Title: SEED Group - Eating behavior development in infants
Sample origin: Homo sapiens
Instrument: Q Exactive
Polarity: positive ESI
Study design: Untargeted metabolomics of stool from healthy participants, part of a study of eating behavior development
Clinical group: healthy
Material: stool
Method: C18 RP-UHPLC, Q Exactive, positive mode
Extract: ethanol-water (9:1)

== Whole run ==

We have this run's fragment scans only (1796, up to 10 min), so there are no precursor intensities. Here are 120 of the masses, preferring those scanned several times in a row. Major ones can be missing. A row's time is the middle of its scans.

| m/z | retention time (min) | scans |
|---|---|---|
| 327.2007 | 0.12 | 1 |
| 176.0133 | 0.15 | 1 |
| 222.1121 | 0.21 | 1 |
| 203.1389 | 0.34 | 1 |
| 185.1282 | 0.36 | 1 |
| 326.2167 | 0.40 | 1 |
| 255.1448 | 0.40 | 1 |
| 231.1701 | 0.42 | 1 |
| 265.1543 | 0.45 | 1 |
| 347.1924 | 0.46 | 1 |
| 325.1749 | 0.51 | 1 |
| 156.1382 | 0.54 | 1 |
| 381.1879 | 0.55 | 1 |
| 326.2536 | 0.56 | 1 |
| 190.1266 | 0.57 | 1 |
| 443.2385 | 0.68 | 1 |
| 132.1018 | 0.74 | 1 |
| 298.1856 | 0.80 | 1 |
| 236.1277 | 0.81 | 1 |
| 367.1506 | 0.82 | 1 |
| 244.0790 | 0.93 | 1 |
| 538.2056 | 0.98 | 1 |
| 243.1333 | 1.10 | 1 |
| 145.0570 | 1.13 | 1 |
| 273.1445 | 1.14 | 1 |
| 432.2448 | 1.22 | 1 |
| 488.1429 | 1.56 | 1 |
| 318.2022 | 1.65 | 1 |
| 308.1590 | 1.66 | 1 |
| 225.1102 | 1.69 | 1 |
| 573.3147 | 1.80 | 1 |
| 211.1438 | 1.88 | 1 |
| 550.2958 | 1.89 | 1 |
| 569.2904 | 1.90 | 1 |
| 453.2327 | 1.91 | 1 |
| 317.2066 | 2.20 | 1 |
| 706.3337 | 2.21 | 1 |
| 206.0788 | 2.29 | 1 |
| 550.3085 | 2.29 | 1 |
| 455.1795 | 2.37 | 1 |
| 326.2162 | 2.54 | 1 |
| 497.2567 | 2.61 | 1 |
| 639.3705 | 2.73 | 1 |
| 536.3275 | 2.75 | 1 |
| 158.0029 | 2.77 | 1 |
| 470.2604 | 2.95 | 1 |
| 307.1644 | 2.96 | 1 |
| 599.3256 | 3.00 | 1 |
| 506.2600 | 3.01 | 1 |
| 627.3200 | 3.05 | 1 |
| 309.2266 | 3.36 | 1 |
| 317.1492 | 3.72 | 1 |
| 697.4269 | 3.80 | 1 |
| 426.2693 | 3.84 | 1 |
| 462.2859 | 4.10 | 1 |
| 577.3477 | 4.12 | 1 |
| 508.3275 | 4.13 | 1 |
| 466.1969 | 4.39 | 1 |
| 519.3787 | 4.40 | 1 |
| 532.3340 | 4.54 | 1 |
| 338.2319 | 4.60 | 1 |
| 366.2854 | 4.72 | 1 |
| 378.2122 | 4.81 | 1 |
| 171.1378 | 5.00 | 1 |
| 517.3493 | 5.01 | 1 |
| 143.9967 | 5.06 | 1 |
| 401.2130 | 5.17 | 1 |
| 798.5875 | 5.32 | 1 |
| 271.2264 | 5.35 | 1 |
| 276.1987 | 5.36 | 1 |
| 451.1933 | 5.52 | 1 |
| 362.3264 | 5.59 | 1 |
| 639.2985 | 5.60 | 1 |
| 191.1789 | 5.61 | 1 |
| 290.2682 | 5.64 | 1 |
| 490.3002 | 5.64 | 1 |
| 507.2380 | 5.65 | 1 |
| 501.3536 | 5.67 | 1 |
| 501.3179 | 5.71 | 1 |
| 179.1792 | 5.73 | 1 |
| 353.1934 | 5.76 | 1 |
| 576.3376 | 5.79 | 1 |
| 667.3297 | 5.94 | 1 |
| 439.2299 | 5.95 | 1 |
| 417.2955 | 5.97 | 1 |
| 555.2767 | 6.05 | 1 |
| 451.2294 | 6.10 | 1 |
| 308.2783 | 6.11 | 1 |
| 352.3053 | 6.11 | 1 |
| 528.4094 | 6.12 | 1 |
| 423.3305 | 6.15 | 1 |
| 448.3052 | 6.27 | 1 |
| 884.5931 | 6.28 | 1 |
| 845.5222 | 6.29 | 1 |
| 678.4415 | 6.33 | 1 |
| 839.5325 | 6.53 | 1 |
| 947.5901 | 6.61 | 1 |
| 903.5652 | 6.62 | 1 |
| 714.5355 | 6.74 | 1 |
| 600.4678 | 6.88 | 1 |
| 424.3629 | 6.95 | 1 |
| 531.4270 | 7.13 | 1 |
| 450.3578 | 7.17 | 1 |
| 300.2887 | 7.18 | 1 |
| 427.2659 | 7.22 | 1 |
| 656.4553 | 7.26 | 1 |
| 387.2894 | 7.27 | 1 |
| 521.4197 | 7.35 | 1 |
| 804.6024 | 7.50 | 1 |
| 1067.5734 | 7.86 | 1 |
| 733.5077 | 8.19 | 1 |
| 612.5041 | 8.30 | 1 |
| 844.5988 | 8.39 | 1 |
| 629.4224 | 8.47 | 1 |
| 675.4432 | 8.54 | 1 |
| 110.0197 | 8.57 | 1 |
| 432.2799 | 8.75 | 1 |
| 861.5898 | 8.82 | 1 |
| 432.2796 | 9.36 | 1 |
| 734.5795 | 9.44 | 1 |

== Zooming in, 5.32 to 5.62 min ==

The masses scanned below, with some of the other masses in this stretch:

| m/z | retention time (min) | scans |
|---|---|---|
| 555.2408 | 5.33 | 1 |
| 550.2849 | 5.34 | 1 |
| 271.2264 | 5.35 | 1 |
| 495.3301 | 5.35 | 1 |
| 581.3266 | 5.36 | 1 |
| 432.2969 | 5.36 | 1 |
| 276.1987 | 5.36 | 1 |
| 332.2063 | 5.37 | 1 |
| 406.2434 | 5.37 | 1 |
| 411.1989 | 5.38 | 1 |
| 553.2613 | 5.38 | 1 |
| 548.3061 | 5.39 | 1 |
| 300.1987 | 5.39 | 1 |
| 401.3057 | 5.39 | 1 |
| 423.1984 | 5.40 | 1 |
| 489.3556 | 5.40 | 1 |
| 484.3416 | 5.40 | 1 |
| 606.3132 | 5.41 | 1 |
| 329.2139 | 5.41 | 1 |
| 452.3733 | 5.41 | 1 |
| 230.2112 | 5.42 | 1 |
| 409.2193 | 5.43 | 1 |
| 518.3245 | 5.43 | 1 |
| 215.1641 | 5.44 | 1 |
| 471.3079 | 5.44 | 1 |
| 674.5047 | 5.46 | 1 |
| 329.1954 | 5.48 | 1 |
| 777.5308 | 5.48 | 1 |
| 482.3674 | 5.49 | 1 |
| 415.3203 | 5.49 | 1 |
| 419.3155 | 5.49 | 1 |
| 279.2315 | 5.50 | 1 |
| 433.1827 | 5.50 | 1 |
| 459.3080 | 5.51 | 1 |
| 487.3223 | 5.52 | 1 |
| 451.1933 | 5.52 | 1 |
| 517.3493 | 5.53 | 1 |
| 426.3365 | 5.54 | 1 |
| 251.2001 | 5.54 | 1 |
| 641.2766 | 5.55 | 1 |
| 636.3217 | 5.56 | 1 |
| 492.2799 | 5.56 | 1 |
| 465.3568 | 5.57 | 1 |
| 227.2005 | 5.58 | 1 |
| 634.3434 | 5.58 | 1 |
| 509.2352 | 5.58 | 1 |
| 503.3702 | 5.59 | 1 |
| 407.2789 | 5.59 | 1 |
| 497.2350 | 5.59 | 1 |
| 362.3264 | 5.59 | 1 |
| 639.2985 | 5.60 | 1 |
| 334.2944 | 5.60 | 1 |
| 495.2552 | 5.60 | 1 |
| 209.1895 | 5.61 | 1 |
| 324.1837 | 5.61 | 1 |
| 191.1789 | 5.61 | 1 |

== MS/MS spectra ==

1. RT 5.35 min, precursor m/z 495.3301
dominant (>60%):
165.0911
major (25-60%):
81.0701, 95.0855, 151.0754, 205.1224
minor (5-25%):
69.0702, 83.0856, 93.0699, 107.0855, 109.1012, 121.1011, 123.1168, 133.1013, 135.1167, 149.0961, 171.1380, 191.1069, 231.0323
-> The ion is C28H47O7+. Estimated probability 0.93.
Peak formulas, by exact mass: m/z 69.0702 C5H9+ | m/z 81.0701 C6H9+ | m/z 83.0856 C6H11+ | m/z 93.0699 C7H9+ | m/z 95.0855 C7H11+ | m/z 107.0855 C8H11+ | m/z 109.1012 C8H13+ | m/z 121.1011 C9H13+ | m/z 123.1168 C9H15+ | m/z 135.1167 C10H15+ | m/z 149.0961 C10H13O+ | m/z 151.0754 C9H11O2+ | m/z 165.0911 C10H13O2+ | m/z 171.1380 C10H19O2+ | m/z 191.1069 C12H15O2+ | m/z 205.1224 C13H17O2+

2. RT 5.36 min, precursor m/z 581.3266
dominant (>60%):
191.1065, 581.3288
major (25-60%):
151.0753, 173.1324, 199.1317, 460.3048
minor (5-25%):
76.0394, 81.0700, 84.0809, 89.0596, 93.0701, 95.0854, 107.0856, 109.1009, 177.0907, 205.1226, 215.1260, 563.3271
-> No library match. No formula scored well. By mass alone: 173.1324 C13H17+, 109.1009 C8H13+, 107.0856 C8H11+, 95.0854 C7H11+, 93.0701 C7H9+, 89.0596 C4H9O2+, 84.0809 C5H10N+, 81.0700 C6H9+, 76.0394 C2H6NO2+. Possible markers: 89.0596 (polyethylene glycol unit).

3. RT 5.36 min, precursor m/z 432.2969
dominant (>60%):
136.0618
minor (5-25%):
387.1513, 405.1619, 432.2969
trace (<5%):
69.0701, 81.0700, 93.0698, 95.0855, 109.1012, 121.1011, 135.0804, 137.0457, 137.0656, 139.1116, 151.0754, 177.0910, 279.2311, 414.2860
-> Ion C23H38N5O3+, likely [M+H]+ of C23H37N5O3; structure open. Estimated probability 0.90.
Peak formulas, by exact mass: m/z 136.0618 C5H6N5+ | m/z 137.0457 C5H5N4O+ | m/z 432.2969 C23H38N5O3+ (precursor)
Possible structures for C23H37N5O3 [M+H]+ (probability): 6% 10-(6-aminopurin-9-yl)-8-oxooctadecanoic acid, CCCCCCCCC(CC(=O)CCCCCCC(=O)O)n1cnc2c(N)ncnc21 | 6% O=C(O)CCCCCCCCCCCCCCCCC(=O)Nc1ncnc2nc[nH]c12 (in silico) | 3% 9-(6-aminopurin-9-yl)-8-oxooctadecanoic acid, CCCCCCCCCC(C(=O)CCCCCCC(=O)O)n1cnc2c(N)ncnc21 | 85% other

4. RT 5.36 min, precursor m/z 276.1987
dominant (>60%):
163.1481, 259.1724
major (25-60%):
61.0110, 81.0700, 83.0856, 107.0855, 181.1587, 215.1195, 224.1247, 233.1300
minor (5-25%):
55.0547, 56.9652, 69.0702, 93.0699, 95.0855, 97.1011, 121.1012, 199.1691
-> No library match. Candidate ion formulas, none certain: C14H30NO2S+ 0.83. If right, neutral C14H29NO2S, [M+H]+. Assuming C14H30NO2S+: assigned ions: 259.1724 C14H27O2S+, 199.1691 C12H23O2+, 181.1587 C12H21O+, 163.1481 C12H19+, 121.1012 C9H13+, 107.0855 C8H11+, 97.1011 C7H13+, 95.0855 C7H11+, 93.0699 C7H9+, 83.0856 C6H11+, 81.0700 C6H9+, 69.0702 C5H9+, 61.0110 C2H5S+, 55.0547 C4H7+. Neutral losses: NH3 to 259.1724.

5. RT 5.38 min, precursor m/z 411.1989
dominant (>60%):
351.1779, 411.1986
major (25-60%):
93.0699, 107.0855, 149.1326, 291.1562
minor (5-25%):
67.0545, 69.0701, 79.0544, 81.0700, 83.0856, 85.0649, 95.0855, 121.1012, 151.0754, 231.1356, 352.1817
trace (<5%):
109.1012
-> Ion C19H32NaO8+, likely [M+Na]+ of C19H32O8; structure open. Estimated probability 0.99. Class: Carboxylic acids and derivatives.
Peak formulas, by exact mass: m/z 67.0545 C5H7+ | m/z 69.0701 C5H9+ | m/z 79.0544 C6H7+ | m/z 81.0700 C6H9+ | m/z 83.0856 C6H11+ | m/z 85.0649 C5H9O+ | m/z 93.0699 C7H9+ | m/z 95.0855 C7H11+ | m/z 107.0855 C8H11+ | m/z 109.1012 C8H13+ | m/z 121.1012 C9H13+ | m/z 149.1326 C11H17+ | m/z 151.0754 C9H11O2+ | m/z 231.1356 C13H20NaO2+ (loss of C6H12O6) | m/z 291.1562 C15H24NaO4+ (loss of C4H8O4) | m/z 351.1779 C17H28NaO6+ (loss of C2H4O2) | m/z 411.1986 C19H32NaO8+ (precursor)

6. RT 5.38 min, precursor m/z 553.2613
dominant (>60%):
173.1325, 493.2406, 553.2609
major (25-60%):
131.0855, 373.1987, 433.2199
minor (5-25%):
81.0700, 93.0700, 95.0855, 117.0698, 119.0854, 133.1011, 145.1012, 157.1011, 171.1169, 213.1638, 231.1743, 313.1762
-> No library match. No formula scored well. Neutral losses: C2H4O2 to 493.2406, C6H12O6 to 373.1987. By mass alone: 173.1325 C13H17+, 171.1169 C13H15+, 157.1011 C12H13+, 145.1012 C11H13+, 131.0855 C10H11+, 119.0854 C9H11+, 117.0698 C9H9+, 95.0855 C7H11+, 93.0700 C7H9+, 81.0700 C6H9+.

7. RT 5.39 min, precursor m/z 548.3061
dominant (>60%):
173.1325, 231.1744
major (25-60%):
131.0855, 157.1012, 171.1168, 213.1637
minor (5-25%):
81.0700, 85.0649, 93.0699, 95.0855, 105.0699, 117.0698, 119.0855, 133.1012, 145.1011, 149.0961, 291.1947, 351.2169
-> Ion C26H46NO11+, likely [M+NH4]+ of C26H42O11; structure open. Estimated probability 0.95.
Peak formulas, by exact mass: m/z 81.0700 C6H9+ | m/z 85.0649 C5H9O+ | m/z 93.0699 C7H9+ | m/z 95.0855 C7H11+ | m/z 105.0699 C8H9+ | m/z 117.0698 C9H9+ | m/z 119.0855 C9H11+ | m/z 131.0855 C10H11+ | m/z 145.1011 C11H13+ | m/z 149.0961 C10H13O+ | m/z 157.1012 C12H13+ | m/z 171.1168 C13H15+ | m/z 173.1325 C13H17+ | m/z 213.1637 C16H21+ | m/z 231.1744 C16H23O+ | m/z 291.1947 C18H27O3+ | m/z 351.2169 C20H31O5+ (loss of C6H15NO6)

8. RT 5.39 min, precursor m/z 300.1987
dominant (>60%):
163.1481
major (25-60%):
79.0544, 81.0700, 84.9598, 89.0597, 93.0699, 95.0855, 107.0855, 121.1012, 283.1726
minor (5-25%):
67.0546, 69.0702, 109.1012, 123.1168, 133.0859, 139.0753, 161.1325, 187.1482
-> The ion is C16H30NO2S+. Estimated probability 0.93.
Peak formulas, by exact mass: m/z 67.0546 C5H7+ | m/z 69.0702 C5H9+ | m/z 79.0544 C6H7+ | m/z 81.0700 C6H9+ | m/z 93.0699 C7H9+ | m/z 95.0855 C7H11+ | m/z 107.0855 C8H11+ (loss of C8H19NO2S) | m/z 109.1012 C8H13+ (loss of C8H17NO2S) | m/z 121.1012 C9H13+ (loss of C7H17NO2S) | m/z 123.1168 C9H15+ (loss of C7H15NO2S) | m/z 139.0753 C8H11O2+ (loss of C8H19NS) | m/z 161.1325 C12H17+ | m/z 163.1481 C12H19+ (loss of C4H11NO2S) | m/z 187.1482 C14H19+ | m/z 283.1726 C16H27O2S+ (loss of NH3)

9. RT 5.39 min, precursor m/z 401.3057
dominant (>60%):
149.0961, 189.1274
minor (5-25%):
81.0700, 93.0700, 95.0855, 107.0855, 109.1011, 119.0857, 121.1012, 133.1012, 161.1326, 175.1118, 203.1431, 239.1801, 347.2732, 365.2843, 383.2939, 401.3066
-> Best ion formula, uncertain: C26H41O3+. A better scan would help confirm this. Estimated probability 0.79.
Peak formulas, by exact mass: m/z 81.0700 C6H9+ | m/z 93.0700 C7H9+ | m/z 95.0855 C7H11+ | m/z 107.0855 C8H11+ | m/z 109.1011 C8H13+ | m/z 119.0857 C9H11+ | m/z 121.1012 C9H13+ | m/z 149.0961 C10H13O+ | m/z 161.1326 C12H17+ | m/z 175.1118 C12H15O+ | m/z 189.1274 C13H17O+ | m/z 203.1431 C14H19O+ (loss of C12H22O2) | m/z 239.1801 C18H23+ (loss of C8H18O3) | m/z 347.2732 C26H35+ (loss of 3 H2O) | m/z 365.2843 C26H37O+ (loss of 2 H2O) | m/z 383.2939 C26H39O2+ (loss of H2O) | m/z 401.3066 C26H41O3+ (precursor)

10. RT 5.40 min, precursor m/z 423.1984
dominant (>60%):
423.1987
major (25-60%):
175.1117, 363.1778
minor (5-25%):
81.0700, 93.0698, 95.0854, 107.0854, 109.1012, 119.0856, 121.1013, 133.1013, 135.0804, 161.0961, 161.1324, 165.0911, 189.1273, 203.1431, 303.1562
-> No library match. No formula scored well. Neutral losses: C2H4O2 to 363.1778. By mass alone: 161.1324 C12H17+, 135.0804 C9H11O+, 121.1013 C9H13+, 119.0856 C9H11+, 109.1012 C8H13+, 107.0854 C8H11+, 95.0854 C7H11+, 93.0698 C7H9+, 81.0700 C6H9+.

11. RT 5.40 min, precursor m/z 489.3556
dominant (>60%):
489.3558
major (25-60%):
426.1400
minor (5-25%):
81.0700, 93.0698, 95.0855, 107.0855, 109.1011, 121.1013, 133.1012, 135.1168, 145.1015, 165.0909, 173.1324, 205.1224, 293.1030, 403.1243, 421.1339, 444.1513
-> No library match. No formula scored well. By mass alone: 173.1324 C13H17+, 145.1015 C11H13+, 135.1168 C10H15+, 121.1013 C9H13+, 109.1011 C8H13+, 107.0855 C8H11+, 95.0855 C7H11+, 93.0698 C7H9+, 81.0700 C6H9+.

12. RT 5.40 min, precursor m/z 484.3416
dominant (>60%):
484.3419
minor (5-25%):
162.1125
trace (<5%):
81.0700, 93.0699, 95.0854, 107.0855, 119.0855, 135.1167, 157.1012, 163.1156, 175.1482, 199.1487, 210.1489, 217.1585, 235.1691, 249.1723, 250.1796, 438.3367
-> The ion is C30H46NO4+. Estimated probability 0.99.
Peak formulas, by exact mass: m/z 81.0700 C6H9+ | m/z 93.0699 C7H9+ | m/z 95.0854 C7H11+ | m/z 107.0855 C8H11+ | m/z 119.0855 C9H11+ | m/z 135.1167 C10H15+ | m/z 157.1012 C12H13+ | m/z 162.1125 C7H16NO3+ | m/z 175.1482 C13H19+ | m/z 199.1487 C15H19+ | m/z 210.1489 C12H20NO2+ | m/z 217.1585 C15H21O+ | m/z 235.1691 C15H23O2+ | m/z 249.1723 C15H23NO2+• | m/z 250.1796 C15H24NO2+ | m/z 438.3367 C29H44NO2+ (loss of CH2O2) | m/z 484.3419 C30H46NO4+ (precursor)

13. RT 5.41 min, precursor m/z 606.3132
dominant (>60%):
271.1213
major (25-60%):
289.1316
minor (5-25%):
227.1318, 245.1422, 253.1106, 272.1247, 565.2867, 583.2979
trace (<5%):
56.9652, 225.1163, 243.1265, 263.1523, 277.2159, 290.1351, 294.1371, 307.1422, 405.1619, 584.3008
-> The ion is C28H48NO13+. A better scan would help confirm this. Estimated probability 0.91.
Peak formulas, by exact mass: m/z 245.1422 C15H19NO2+• | m/z 253.1106 C16H15NO2+• | m/z 271.1213 C16H17NO3+• | m/z 289.1316 C16H19NO4+• | m/z 565.2867 C26H45O13+ (loss of C2H3N)

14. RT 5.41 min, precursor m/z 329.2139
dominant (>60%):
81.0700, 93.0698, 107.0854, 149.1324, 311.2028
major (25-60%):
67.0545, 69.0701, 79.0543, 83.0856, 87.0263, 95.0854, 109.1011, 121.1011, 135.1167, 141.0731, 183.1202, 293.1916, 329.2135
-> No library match. Candidate ion formulas, none certain: C18H33O3S+ 0.79. Assuming C18H33O3S+: fragment formulas: 311.2028 C18H31O2S+, 183.1202 C11H19S+, 149.1324 C11H17+, 141.0731 C8H13S+, 135.1167 C10H15+, 121.1011 C9H13+, 109.1011 C8H13+, 107.0854 C8H11+, 95.0854 C7H11+, 93.0698 C7H9+, 87.0263 C4H7S+, 83.0856 C6H11+, 81.0700 C6H9+, 79.0543 C6H7+, 69.0701 C5H9+, 67.0545 C5H7+. Neutral losses: H2O to 311.2028.

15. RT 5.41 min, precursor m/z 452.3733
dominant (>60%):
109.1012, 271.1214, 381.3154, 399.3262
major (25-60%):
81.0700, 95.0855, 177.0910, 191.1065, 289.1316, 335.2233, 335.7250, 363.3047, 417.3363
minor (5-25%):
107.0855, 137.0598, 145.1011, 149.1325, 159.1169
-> Ion C27H50NO4+, likely [M+NH4]+ of C27H46O4; structure open. Estimated probability 0.92. Class: Steroids and steroid derivatives.
Peak formulas, by exact mass: m/z 81.0700 C6H9+ | m/z 95.0855 C7H11+ | m/z 107.0855 C8H11+ | m/z 109.1012 C8H13+ | m/z 137.0598 C8H9O2+ | m/z 145.1011 C11H13+ | m/z 149.1325 C11H17+ | m/z 159.1169 C12H15+ | m/z 177.0910 C11H13O2+ | m/z 191.1065 C12H15O2+ | m/z 363.3047 C27H39+ | m/z 381.3154 C27H41O+ | m/z 399.3262 C27H43O2+ (loss of 2 H2O + NH3) | m/z 417.3363 C27H45O3+ (loss of H2O + NH3)
Possible structures for C27H46O4 [M+NH4]+ (probability): 12% 3alpha,7alpha,12alpha-trihydroxy-5beta-cholestan-26-al, CC(C=O)CCCC(C)C1CCC2C3C(O)CC4CC(O)CCC4(C)C3CC(O)C12C | 4% 5-Cholestene-3beta,7alpha,12alpha,25-tetrol, CC(CCCC(C)(C)O)C1CCC2C3C(O)C=C4CC(O)CCC4(C)C3CC(O)C12C | 3% CC(CCC(O)C(C)(C)O)C1CCC2C3C(O)CC4CC(=O)CCC4(C)C3CCC12C | 81% other

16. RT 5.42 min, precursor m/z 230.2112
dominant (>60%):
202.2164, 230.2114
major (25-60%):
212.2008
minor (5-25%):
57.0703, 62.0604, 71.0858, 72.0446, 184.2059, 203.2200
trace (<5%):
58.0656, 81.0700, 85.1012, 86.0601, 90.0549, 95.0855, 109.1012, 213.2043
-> Ion C13H28NO2+, likely [M+H]+ of C13H27NO2; structure open. Estimated probability 0.95.
Peak formulas, by exact mass: m/z 57.0703 C4H9+ (loss of C9H19NO2) | m/z 62.0604 C2H8NO+ (loss of C11H20O) | m/z 71.0858 C5H11+ (loss of C8H17NO2) | m/z 72.0446 C3H6NO+ (loss of C10H22O) | m/z 85.1012 C6H13+ (loss of C7H15NO2) | m/z 184.2059 C12H26N+ (loss of CH2O2) | m/z 202.2164 C12H28NO+ (loss of CO) | m/z 212.2008 C13H26NO+ (loss of H2O) | m/z 230.2114 C13H28NO2+ (precursor)

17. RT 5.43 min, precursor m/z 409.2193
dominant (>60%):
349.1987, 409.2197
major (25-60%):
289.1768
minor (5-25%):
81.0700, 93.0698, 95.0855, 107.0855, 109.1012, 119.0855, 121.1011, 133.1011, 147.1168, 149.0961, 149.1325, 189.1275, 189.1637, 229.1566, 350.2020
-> Ion C20H34NaO7+, likely [M+Na]+ of C20H34O7; structure open. Estimated probability 0.97.
Peak formulas, by exact mass: m/z 81.0700 C6H9+ | m/z 93.0698 C7H9+ | m/z 95.0855 C7H11+ | m/z 107.0855 C8H11+ | m/z 109.1012 C8H13+ | m/z 119.0855 C9H11+ | m/z 121.1011 C9H13+ | m/z 147.1168 C11H15+ | m/z 149.0961 C10H13O+ | m/z 149.1325 C11H17+ | m/z 189.1275 C13H17O+ | m/z 189.1637 C14H21+ | m/z 229.1566 C14H22NaO+ (loss of C6H12O6) | m/z 289.1768 C16H26NaO3+ (loss of C4H8O4) | m/z 349.1987 C18H30NaO5+ (loss of C2H4O2) | m/z 409.2197 C20H34NaO7+ (precursor)

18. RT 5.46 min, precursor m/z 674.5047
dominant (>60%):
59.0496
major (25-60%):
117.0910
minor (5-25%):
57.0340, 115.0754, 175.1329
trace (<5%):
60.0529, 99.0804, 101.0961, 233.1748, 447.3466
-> Best structure, with high confidence: PPG (11), CC(O)COC(C)COC(C)COC(C)COC(C)COC(C)COC(C)COC(C)COC(C)COC(C)COC(C)CO (C33H68O12, [M+NH4]+). Estimated probability 0.94. Class: Organooxygen compounds.
Peak formulas, by exact mass: m/z 57.0340 C3H5O+ | m/z 59.0496 C3H7O+ | m/z 115.0754 C6H11O2+ | m/z 117.0910 C6H13O2+ | m/z 175.1329 C9H19O3+
Possible structures for C33H68O12 [M+NH4]+ (probability): 94% PPG (11), CC(O)COC(C)COC(C)COC(C)COC(C)COC(C)COC(C)COC(C)COC(C)COC(C)COC(C)CO | 6% other

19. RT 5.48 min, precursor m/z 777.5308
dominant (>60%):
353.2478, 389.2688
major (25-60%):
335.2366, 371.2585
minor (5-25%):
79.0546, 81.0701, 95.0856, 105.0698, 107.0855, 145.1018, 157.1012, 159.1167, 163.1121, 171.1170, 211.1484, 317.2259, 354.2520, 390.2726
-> Best ion formula, uncertain: C48H73O8+. Estimated probability 0.89. Class: Steroids and steroid derivatives.
Peak formulas, by exact mass: m/z 79.0546 C6H7+ | m/z 81.0701 C6H9+ | m/z 95.0856 C7H11+ | m/z 105.0698 C8H9+ | m/z 107.0855 C8H11+ | m/z 145.1018 C11H13+ | m/z 157.1012 C12H13+ | m/z 159.1167 C12H15+ | m/z 163.1121 C11H15O+ | m/z 171.1170 C13H15+ | m/z 211.1484 C16H19+ | m/z 317.2259 C24H29+ | m/z 335.2366 C24H31O+ | m/z 353.2478 C24H33O2+ | m/z 371.2585 C24H35O3+ | m/z 389.2688 C24H37O4+

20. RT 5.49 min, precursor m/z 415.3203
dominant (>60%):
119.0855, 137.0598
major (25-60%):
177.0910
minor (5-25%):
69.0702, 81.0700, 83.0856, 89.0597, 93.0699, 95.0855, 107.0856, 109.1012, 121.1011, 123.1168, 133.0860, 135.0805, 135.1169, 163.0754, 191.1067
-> The ion is C27H43O3+. Estimated probability 0.99.
Peak formulas, by exact mass: m/z 69.0702 C5H9+ | m/z 81.0700 C6H9+ | m/z 83.0856 C6H11+ | m/z 93.0699 C7H9+ | m/z 95.0855 C7H11+ | m/z 107.0856 C8H11+ | m/z 109.1012 C8H13+ | m/z 119.0855 C9H11+ | m/z 121.1011 C9H13+ | m/z 123.1168 C9H15+ | m/z 135.0805 C9H11O+ | m/z 135.1169 C10H15+ | m/z 137.0598 C8H9O2+ | m/z 163.0754 C10H11O2+ | m/z 177.0910 C11H13O2+ | m/z 191.1067 C12H15O2+
Possible structures for C27H42O3 [M+H]+ (probability): 23% CC(C)=CCCC(C)=CCCC(C)=CCCC(C)(O)CCc1cc(O)cc(C)c1O | 4% CC(C)=CCCC(C)=CCCC(C)=CCCC(C)(O)CCc1ccc(C)c(O)c1O | 73% other

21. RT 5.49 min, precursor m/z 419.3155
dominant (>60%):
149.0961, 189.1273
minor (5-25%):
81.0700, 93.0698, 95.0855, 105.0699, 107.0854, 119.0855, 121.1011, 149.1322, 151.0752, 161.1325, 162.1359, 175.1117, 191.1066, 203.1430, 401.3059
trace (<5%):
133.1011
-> The ion is C26H43O4+. Estimated probability 0.99.
Peak formulas, by exact mass: m/z 81.0700 C6H9+ | m/z 93.0698 C7H9+ | m/z 95.0855 C7H11+ | m/z 105.0699 C8H9+ | m/z 107.0854 C8H11+ | m/z 119.0855 C9H11+ | m/z 121.1011 C9H13+ | m/z 149.0961 C10H13O+ | m/z 149.1322 C11H17+ | m/z 151.0752 C9H11O2+ | m/z 161.1325 C12H17+ | m/z 175.1117 C12H15O+ | m/z 189.1273 C13H17O+ | m/z 191.1066 C12H15O2+ | m/z 203.1430 C14H19O+ | m/z 401.3059 C26H41O3+ (loss of H2O)

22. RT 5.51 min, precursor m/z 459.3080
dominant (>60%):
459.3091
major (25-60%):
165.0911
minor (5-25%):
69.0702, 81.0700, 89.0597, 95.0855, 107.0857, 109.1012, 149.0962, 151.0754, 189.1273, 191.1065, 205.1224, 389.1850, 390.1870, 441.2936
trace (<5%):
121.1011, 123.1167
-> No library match. Candidate ion formulas, none certain: C28H43O5+ 0.61; C26H44NaO5+ 0.21; C23H43N2O7+ 0.15. Assuming C28H43O5+: assigned ions: 205.1224 C13H17O2+, 191.1065 C12H15O2+, 189.1273 C13H17O+, 165.0911 C10H13O2+, 151.0754 C9H11O2+, 149.0962 C10H13O+, 123.1167 C9H15+, 121.1011 C9H13+, 109.1012 C8H13+, 107.0857 C8H11+, 95.0855 C7H11+, 81.0700 C6H9+, 69.0702 C5H9+.

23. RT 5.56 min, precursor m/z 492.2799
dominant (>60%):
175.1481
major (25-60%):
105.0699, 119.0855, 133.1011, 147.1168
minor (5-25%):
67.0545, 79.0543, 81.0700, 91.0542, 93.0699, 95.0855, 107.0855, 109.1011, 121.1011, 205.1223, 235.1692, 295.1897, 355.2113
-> Ion C23H42NO10+, likely [M+NH4]+ of C23H38O10; structure open. Estimated probability 0.97. Class: Carboxylic acids and derivatives.
Peak formulas, by exact mass: m/z 67.0545 C5H7+ | m/z 79.0543 C6H7+ | m/z 81.0700 C6H9+ | m/z 91.0542 C7H7+ | m/z 93.0699 C7H9+ | m/z 95.0855 C7H11+ | m/z 105.0699 C8H9+ | m/z 107.0855 C8H11+ | m/z 109.1011 C8H13+ | m/z 119.0855 C9H11+ | m/z 121.1011 C9H13+ | m/z 147.1168 C11H15+ | m/z 175.1481 C13H19+ | m/z 205.1223 C13H17O2+ | m/z 235.1692 C15H23O2+ | m/z 295.1897 C17H27O4+ (loss of C6H15NO6) | m/z 355.2113 C19H31O6+ (loss of C4H11NO4)

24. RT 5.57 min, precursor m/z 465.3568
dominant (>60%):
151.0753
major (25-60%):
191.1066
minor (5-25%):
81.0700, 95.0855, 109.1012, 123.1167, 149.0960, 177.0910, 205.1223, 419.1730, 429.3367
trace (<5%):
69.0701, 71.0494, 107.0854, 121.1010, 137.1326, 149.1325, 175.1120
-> The ion is C28H49O5+. Estimated probability 0.99. Class: Prenol lipids.
Peak formulas, by exact mass: m/z 69.0701 C5H9+ | m/z 71.0494 C4H7O+ | m/z 81.0700 C6H9+ | m/z 95.0855 C7H11+ | m/z 109.1012 C8H13+ | m/z 121.1010 C9H13+ | m/z 123.1167 C9H15+ | m/z 137.1326 C10H17+ | m/z 149.0960 C10H13O+ | m/z 149.1325 C11H17+ | m/z 151.0753 C9H11O2+ | m/z 175.1120 C12H15O+ | m/z 177.0910 C11H13O2+ | m/z 191.1066 C12H15O2+ | m/z 205.1223 C13H17O2+ | m/z 429.3367 C28H45O3+ (loss of 2 H2O)

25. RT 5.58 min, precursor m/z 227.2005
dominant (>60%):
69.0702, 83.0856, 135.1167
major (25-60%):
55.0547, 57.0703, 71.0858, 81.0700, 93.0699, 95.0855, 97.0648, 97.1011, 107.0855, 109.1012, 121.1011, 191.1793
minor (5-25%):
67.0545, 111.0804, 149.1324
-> The ion is C14H27O2+. Estimated probability 1.00.
Peak formulas, by exact mass: m/z 55.0547 C4H7+ (loss of C10H20O2) | m/z 57.0703 C4H9+ (loss of C10H18O2) | m/z 67.0545 C5H7+ (loss of C9H20O2) | m/z 69.0702 C5H9+ (loss of C9H18O2) | m/z 71.0858 C5H11+ (loss of C9H16O2) | m/z 81.0700 C6H9+ (loss of C8H18O2) | m/z 83.0856 C6H11+ (loss of C8H16O2) | m/z 93.0699 C7H9+ | m/z 95.0855 C7H11+ (loss of C7H16O2) | m/z 97.0648 C6H9O+ (loss of C8H18O) | m/z 97.1011 C7H13+ (loss of C7H14O2) | m/z 107.0855 C8H11+ | m/z 109.1012 C8H13+ (loss of C6H14O2) | m/z 111.0804 C7H11O+ (loss of C7H16O) | m/z 121.1011 C9H13+ | m/z 149.1324 C11H17+ | m/z 191.1793 C14H23+ (loss of 2 H2O)

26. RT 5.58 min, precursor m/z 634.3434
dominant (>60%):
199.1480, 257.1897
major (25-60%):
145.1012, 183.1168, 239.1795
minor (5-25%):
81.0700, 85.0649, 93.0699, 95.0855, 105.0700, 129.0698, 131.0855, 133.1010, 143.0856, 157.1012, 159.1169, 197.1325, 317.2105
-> Ion C30H52NO13+, likely [M+NH4]+ of C30H48O13; structure open. Estimated probability 0.98.
Peak formulas, by exact mass: m/z 81.0700 C6H9+ | m/z 85.0649 C5H9O+ | m/z 93.0699 C7H9+ | m/z 95.0855 C7H11+ | m/z 105.0700 C8H9+ | m/z 129.0698 C10H9+ | m/z 131.0855 C10H11+ | m/z 143.0856 C11H11+ | m/z 145.1012 C11H13+ | m/z 157.1012 C12H13+ | m/z 159.1169 C12H15+ | m/z 183.1168 C14H15+ | m/z 197.1325 C15H17+ | m/z 199.1480 C15H19+ | m/z 239.1795 C18H23+ | m/z 257.1897 C18H25O+ | m/z 317.2105 C20H29O3+

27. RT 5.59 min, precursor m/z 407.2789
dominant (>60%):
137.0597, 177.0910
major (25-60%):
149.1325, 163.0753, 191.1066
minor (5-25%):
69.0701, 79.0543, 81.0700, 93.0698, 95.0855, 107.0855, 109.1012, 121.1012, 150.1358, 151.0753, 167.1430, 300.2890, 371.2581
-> The ion is C24H39O5+. Estimated probability 0.98.
Peak formulas, by exact mass: m/z 69.0701 C5H9+ | m/z 79.0543 C6H7+ | m/z 81.0700 C6H9+ | m/z 93.0698 C7H9+ | m/z 95.0855 C7H11+ | m/z 107.0855 C8H11+ | m/z 109.1012 C8H13+ | m/z 121.1012 C9H13+ | m/z 137.0597 C8H9O2+ | m/z 149.1325 C11H17+ | m/z 151.0753 C9H11O2+ | m/z 163.0753 C10H11O2+ | m/z 167.1430 C11H19O+ | m/z 177.0910 C11H13O2+ | m/z 191.1066 C12H15O2+ | m/z 371.2581 C24H35O3+ (loss of 2 H2O)

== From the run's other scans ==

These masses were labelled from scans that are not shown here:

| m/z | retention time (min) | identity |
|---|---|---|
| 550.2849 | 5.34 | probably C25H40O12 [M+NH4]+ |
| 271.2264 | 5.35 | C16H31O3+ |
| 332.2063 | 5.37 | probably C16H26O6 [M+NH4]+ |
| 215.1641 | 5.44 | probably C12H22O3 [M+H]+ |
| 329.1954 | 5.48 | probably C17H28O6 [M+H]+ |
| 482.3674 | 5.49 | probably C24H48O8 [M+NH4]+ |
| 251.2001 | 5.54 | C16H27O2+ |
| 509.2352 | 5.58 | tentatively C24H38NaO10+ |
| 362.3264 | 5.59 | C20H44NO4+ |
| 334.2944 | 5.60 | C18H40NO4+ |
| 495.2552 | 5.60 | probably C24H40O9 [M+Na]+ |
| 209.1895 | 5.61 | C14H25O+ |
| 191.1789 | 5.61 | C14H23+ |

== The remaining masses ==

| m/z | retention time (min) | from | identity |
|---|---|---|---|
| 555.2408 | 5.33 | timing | probably [M+Na]+ of the molecule that gives 550.2849 (C25H40O12) |
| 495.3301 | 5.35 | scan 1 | C28H47O7+ |
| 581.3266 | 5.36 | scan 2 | unlabelled |
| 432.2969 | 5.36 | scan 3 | probably C23H37N5O3 [M+H]+ |
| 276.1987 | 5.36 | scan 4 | unlabelled |
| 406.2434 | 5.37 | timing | probably [M+NH4]+ of the molecule that gives 411.1989 (C19H32O8) |
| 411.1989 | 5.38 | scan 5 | probably C19H32O8 [M+Na]+ |
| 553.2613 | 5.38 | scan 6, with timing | probably [M+Na]+ of the molecule that gives 548.3061 (C26H42O11) |
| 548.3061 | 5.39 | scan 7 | probably C26H42O11 [M+NH4]+ |
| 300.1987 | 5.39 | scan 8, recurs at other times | C16H30NO2S+ (perhaps background, or a peak's tail) |
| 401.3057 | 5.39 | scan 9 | tentatively C26H41O3+ |
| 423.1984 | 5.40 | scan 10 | unlabelled |
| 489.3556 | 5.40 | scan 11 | unlabelled |
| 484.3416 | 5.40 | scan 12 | C30H46NO4+ |
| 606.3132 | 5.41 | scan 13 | probably C28H48NO13+ |
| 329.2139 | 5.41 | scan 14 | unlabelled |
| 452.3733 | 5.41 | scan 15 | probably C27H46O4 [M+NH4]+ |
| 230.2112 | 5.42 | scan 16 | probably C13H27NO2 [M+H]+ |
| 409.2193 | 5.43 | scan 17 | probably C20H34O7 [M+Na]+ |
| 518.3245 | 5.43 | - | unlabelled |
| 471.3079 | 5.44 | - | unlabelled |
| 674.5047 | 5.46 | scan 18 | PPG (11), C33H68O12 [M+NH4]+, usually a lab contaminant |
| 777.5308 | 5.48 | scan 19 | tentatively C48H73O8+ |
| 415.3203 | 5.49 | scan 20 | C27H43O3+ |
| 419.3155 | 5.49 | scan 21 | C26H43O4+ |
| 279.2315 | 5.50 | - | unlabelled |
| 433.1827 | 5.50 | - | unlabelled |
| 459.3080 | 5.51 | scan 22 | unlabelled |
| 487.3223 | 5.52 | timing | probably [M+Na]+ of the molecule that gives 482.3674 (C24H48O8) |
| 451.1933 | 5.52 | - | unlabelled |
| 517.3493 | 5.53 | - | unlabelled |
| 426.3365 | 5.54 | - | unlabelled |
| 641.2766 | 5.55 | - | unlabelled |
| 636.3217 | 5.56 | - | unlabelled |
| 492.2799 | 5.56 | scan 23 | probably C23H38O10 [M+NH4]+ |
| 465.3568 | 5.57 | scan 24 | C28H49O5+ |
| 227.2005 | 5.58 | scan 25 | C14H27O2+ |
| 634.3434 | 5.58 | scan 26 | probably C30H48O13 [M+NH4]+ |
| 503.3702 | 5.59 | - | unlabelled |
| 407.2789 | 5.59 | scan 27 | C24H39O5+ |
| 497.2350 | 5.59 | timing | probably [M+Na]+ of the molecule that gives 492.2799 (C23H38O10) |
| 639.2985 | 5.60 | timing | probably [M+Na]+ of the molecule that gives 634.3434 (C30H48O13) |
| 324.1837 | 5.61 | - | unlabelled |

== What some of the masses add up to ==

- At 5.34 min, 2 masses probably come from one molecule, C25H40O12: 550.2849 [M+NH4]+ and 555.2408 [M+Na]+.
- At 5.38 min, 2 masses probably come from one molecule, C19H32O8: 411.1989 [M+Na]+ and 406.2434 [M+NH4]+.
- At 5.39 min, 2 masses probably come from one molecule, C26H42O11: 548.3061 [M+NH4]+ and 553.2613 [M+Na]+.
- At 5.49 min, 2 masses probably come from one molecule, C24H48O8: 482.3674 [M+NH4]+ and 487.3223 [M+Na]+.
- At 5.56 min, 2 masses probably come from one molecule, C23H38O10: 492.2799 [M+NH4]+ and 497.2350 [M+Na]+.
- At 5.58 min, 2 masses probably come from one molecule, C30H48O13: 634.3434 [M+NH4]+ and 639.2985 [M+Na]+.